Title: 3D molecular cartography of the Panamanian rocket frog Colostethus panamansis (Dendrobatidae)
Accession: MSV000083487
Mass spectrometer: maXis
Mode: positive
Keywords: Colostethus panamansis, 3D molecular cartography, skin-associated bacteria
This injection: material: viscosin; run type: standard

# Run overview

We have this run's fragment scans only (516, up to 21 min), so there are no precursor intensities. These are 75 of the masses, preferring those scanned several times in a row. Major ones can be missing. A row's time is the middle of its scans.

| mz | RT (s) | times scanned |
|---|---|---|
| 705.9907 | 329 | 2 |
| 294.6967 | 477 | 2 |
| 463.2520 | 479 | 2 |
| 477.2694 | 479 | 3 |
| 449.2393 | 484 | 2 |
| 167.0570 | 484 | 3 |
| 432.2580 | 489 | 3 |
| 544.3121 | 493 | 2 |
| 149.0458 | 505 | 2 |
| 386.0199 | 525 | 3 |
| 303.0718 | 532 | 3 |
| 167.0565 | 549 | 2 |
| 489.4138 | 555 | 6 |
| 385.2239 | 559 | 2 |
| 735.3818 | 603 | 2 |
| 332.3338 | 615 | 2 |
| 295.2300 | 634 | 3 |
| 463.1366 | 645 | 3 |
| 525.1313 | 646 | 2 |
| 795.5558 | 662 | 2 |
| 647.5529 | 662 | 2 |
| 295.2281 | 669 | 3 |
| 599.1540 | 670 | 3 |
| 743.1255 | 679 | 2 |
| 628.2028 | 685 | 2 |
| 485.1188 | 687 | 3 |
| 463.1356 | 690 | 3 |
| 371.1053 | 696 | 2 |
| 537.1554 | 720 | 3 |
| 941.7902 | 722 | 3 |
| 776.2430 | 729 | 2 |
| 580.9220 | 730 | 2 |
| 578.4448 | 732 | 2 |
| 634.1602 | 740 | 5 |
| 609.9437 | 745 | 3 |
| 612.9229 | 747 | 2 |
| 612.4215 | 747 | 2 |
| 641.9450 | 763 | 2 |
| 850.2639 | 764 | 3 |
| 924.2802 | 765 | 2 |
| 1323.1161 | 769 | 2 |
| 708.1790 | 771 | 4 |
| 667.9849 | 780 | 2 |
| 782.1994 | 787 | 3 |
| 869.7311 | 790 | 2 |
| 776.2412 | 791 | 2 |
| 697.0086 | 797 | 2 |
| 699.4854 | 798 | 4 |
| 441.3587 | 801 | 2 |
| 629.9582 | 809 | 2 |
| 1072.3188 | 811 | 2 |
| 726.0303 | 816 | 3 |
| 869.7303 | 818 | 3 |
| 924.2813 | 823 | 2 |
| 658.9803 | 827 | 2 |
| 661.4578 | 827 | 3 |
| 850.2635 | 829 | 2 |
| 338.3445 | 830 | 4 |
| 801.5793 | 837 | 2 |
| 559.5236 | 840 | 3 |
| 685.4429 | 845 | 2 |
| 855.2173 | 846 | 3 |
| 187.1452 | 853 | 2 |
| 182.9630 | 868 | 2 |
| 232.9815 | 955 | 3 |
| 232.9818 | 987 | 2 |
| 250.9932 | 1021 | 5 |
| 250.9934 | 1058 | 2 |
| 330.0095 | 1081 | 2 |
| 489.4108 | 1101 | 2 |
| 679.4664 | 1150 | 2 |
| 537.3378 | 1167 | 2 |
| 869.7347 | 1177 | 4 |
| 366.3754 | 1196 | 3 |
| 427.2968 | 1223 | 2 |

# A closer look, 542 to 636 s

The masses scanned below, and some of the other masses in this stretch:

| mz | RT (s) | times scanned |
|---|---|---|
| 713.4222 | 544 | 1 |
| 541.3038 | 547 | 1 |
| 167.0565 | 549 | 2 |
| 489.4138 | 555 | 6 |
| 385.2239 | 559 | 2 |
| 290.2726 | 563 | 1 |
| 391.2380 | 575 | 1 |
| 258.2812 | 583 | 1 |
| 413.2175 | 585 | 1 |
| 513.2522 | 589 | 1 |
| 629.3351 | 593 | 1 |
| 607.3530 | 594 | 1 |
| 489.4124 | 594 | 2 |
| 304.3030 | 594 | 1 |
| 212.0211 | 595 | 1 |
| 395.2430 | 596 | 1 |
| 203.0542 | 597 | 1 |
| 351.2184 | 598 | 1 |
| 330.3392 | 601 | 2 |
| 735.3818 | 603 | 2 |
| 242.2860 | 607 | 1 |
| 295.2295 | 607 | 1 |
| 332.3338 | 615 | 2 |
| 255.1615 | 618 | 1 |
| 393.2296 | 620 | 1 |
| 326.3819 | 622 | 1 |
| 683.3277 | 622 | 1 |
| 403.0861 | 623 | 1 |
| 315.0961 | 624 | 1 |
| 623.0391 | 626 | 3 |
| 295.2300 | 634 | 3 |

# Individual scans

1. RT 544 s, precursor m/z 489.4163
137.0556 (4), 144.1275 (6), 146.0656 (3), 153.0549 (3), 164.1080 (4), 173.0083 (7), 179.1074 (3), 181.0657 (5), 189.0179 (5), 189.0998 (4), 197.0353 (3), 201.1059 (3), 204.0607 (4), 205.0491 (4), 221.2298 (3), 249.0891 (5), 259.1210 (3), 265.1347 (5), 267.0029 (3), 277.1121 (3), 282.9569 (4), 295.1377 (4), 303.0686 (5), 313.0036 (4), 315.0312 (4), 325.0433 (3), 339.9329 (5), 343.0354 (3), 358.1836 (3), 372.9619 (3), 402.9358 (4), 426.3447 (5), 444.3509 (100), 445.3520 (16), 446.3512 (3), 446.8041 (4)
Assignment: Formula candidates: C29H53N4O2+ 0.09.

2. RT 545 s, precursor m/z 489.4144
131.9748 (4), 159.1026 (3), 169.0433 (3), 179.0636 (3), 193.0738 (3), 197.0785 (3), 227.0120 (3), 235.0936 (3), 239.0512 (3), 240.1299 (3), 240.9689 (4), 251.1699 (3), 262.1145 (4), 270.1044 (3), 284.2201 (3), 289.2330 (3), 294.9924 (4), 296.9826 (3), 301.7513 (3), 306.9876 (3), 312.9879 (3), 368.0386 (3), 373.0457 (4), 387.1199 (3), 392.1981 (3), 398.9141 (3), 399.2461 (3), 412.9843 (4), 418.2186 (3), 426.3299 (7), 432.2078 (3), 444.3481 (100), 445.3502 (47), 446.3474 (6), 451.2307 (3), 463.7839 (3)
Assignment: Formula candidates: C28H57O6+ 0.40.

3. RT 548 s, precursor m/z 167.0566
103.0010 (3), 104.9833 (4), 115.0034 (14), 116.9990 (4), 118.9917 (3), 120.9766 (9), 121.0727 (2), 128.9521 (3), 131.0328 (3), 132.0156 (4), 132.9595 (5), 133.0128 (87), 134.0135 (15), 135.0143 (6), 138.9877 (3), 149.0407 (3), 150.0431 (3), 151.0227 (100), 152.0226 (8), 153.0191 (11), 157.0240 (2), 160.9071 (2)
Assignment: Ion formula probably C5H11O6+. A better scan would help confirm this.
Chance of each structure for C5H10O6 [M+H]+:
  Xylonic acid, O=C(O)C(O)C(O)C(O)CO (0.25)
  Xylan,Birch, OC1OC(O)C(O)C(O)C1O (0.03)
  not listed (0.72)

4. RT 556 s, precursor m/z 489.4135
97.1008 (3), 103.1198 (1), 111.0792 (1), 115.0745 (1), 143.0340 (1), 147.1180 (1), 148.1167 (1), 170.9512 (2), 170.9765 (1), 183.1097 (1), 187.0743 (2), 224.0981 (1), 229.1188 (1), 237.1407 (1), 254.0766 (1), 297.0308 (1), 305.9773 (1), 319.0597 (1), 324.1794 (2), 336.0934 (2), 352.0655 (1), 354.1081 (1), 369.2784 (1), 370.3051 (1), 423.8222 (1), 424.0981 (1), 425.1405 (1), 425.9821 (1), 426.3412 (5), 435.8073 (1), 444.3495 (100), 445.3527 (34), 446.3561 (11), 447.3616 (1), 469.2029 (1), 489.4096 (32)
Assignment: Formula candidates: C28H57O6+ 0.36.

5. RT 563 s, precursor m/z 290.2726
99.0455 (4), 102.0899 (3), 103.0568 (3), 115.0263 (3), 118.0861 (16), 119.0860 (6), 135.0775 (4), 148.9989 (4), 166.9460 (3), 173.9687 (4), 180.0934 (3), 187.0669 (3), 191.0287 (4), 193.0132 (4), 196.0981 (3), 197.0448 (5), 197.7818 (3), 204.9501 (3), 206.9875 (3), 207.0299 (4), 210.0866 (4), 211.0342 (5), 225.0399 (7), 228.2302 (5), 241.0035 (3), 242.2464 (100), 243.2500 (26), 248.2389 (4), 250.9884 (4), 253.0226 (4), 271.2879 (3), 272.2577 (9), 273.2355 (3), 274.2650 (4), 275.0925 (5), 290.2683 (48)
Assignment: Formula candidates: C16H36NO3+ 0.15.

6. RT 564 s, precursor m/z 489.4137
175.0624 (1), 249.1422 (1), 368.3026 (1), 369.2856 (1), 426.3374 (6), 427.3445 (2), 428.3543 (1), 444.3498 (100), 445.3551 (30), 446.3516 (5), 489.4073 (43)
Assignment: Formula candidates: C28H57O6+ 0.41.

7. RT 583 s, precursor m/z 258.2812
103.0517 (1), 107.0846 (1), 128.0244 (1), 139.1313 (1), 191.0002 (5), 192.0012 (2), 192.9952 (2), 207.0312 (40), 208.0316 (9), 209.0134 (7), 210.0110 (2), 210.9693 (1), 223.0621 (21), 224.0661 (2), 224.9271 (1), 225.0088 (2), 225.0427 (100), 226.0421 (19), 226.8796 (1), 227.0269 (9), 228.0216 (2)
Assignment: Likely siloxane background ion.

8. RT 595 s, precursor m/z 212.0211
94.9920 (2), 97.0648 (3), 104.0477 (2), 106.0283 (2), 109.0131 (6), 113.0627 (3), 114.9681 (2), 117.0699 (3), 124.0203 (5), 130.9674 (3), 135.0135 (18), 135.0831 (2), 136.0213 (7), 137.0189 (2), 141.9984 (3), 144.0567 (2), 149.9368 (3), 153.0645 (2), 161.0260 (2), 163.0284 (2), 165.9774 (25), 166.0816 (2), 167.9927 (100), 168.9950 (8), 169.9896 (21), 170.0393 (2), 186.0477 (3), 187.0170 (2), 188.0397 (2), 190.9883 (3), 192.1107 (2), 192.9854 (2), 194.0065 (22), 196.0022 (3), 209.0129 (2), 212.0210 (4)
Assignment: Assigned product ions: 167.9927 C7H6NS2+, 165.9774 C7H4NS2+, 136.0213 C7H6NS+. Likely 2-(1,3-benzothiazol-2-ylsulfanyl)ethanol, OCCSc1nc2ccccc2s1 (C9H9NOS2, [M+H]+). Class: Benzothiazoles.
Chance of each structure for C9H9NOS2 [M+H]+:
  2-(1,3-benzothiazol-2-ylsulfanyl)ethanol, OCCSc1nc2ccccc2s1 (0.71)
  1-(1,3-benzothiazol-2-ylsulfanyl)ethanol, CC(O)Sc1nc2ccccc2s1 (0.03)
  2-(2,1-benzothiazol-3-ylsulfanyl)ethanol, OCCSc1snc2ccccc12 (0.03)
  not listed (0.23)

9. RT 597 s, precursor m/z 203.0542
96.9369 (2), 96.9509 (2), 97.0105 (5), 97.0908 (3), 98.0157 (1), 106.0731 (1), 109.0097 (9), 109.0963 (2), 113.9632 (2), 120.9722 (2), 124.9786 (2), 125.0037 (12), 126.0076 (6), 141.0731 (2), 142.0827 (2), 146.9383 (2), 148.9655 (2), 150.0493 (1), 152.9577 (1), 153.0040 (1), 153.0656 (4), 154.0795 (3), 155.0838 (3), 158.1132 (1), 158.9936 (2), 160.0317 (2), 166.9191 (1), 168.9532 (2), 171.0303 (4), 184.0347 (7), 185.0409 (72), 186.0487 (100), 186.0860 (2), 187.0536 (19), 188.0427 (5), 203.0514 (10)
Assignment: Assigned ions: 185.0409 C12H9S+, 125.0037 C6H5OS+. [M+H]+ of C12H10OS; best candidate, uncertain: Diphenylsulfoxide, [O-][S+](c1ccccc1)c1ccccc1. Class: Benzene and substituted derivatives.
Chance of each structure for C12H10OS [M+H]+:
  Diphenylsulfoxide, [O-][S+](c1ccccc1)c1ccccc1 (0.67)
  not listed (0.33)

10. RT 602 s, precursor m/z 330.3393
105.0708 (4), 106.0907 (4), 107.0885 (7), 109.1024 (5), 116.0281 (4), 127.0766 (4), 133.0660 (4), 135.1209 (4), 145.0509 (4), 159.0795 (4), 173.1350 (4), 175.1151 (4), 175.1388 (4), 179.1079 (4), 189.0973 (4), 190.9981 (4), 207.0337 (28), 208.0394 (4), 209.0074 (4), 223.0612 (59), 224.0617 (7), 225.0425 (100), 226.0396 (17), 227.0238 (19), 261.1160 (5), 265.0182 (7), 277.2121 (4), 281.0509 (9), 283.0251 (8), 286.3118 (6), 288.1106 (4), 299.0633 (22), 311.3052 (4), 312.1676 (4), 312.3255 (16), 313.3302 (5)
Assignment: Ion formula probably C20H44NO2+. A better scan would help confirm this. Some main peaks are unassigned, so the spectrum may be mixed.

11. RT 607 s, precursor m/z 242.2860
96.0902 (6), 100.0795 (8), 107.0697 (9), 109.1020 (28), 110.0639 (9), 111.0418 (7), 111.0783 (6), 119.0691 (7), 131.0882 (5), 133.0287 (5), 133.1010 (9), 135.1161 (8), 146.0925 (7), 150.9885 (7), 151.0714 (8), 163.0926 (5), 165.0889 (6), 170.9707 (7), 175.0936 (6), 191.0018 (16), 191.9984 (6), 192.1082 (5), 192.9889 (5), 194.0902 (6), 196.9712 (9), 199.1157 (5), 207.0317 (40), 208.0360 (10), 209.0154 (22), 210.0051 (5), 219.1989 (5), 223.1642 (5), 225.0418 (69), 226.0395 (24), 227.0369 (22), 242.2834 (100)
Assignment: No annotation.

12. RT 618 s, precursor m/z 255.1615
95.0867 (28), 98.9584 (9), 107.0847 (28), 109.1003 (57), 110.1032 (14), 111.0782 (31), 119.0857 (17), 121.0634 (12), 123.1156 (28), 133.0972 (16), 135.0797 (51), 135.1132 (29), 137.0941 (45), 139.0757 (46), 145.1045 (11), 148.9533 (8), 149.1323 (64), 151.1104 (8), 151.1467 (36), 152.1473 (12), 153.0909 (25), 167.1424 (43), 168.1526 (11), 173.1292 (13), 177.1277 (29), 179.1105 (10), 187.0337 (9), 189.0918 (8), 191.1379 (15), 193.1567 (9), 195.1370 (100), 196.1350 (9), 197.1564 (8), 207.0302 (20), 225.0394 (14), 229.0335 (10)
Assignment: Fragment formulas: 195.1370 C12H19O2+, 167.1424 C11H19O+, 149.1323 C11H17+, 139.0757 C8H11O2+, 135.0797 C9H11O+, 109.1003 C8H13+. C14H23O4+; most likely C14H22O4 as [M+H]+. No structure assigned.

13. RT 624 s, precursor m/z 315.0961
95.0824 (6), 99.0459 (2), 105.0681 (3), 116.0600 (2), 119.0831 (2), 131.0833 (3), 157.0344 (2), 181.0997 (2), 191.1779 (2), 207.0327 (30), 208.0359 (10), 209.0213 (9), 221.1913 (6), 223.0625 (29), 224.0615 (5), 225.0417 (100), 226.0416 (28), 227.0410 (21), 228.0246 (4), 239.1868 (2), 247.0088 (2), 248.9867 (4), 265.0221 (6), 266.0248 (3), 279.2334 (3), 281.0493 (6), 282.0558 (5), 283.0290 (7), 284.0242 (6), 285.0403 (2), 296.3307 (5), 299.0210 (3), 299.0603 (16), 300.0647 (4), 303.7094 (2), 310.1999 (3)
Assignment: Likely siloxane background ion.

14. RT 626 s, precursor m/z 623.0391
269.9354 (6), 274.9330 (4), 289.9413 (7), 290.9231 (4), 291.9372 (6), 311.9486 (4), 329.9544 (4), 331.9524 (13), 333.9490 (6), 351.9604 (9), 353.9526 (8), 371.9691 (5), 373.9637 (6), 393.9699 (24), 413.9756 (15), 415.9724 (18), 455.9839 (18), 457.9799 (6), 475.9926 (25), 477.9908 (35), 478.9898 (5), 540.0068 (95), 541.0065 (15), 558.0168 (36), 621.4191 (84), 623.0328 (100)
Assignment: Likely inorganic or metal-containing ion. A better scan would help confirm this.

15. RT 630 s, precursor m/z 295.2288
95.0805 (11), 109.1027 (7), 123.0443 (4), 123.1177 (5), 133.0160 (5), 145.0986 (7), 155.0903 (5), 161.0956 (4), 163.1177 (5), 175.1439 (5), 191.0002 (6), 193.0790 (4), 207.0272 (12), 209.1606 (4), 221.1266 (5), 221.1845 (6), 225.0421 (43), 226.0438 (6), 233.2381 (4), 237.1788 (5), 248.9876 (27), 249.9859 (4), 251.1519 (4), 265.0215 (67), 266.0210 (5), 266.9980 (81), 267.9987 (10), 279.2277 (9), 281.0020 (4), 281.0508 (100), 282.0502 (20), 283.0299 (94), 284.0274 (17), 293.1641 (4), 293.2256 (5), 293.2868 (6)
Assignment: By mass alone: 123.1177 C9H15+, 109.1027 C8H13+.

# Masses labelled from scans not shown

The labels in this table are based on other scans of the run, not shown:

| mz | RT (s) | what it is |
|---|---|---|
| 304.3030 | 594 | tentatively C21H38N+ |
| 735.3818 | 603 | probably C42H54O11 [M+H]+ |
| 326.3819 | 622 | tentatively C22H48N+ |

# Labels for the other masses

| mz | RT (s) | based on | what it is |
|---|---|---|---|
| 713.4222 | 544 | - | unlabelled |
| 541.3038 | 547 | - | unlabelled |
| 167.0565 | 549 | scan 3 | tentatively C5H11O6+ |
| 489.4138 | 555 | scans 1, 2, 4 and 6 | unlabelled |
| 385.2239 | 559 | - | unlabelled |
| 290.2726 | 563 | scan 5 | unlabelled |
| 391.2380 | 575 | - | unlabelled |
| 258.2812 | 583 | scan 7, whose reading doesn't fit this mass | unlabelled |
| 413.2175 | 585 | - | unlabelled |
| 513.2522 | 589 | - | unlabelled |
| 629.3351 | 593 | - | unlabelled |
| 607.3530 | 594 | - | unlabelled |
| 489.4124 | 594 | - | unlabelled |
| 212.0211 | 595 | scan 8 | likely 2-(1,3-benzothiazol-2-ylsulfanyl)ethanol, C9H9NOS2 [M+H]+, usually a lab contaminant |
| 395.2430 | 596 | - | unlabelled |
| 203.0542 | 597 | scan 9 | tentatively Diphenylsulfoxide, C12H10OS [M+H]+, usually a lab contaminant |
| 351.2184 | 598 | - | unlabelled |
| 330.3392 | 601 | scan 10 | tentatively C20H44NO2+ (the spectrum may be mixed) |
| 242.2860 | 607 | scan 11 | unlabelled |
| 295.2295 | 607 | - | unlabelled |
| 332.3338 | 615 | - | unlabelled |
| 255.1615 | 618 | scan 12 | probably C14H22O4 [M+H]+ |
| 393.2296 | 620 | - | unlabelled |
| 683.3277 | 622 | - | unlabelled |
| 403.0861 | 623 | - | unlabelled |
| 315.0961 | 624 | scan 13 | probably a siloxane background ion |
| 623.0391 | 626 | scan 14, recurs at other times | probably an inorganic or metal-containing ion (perhaps background, or a peak's tail) |
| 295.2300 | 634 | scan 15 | unlabelled |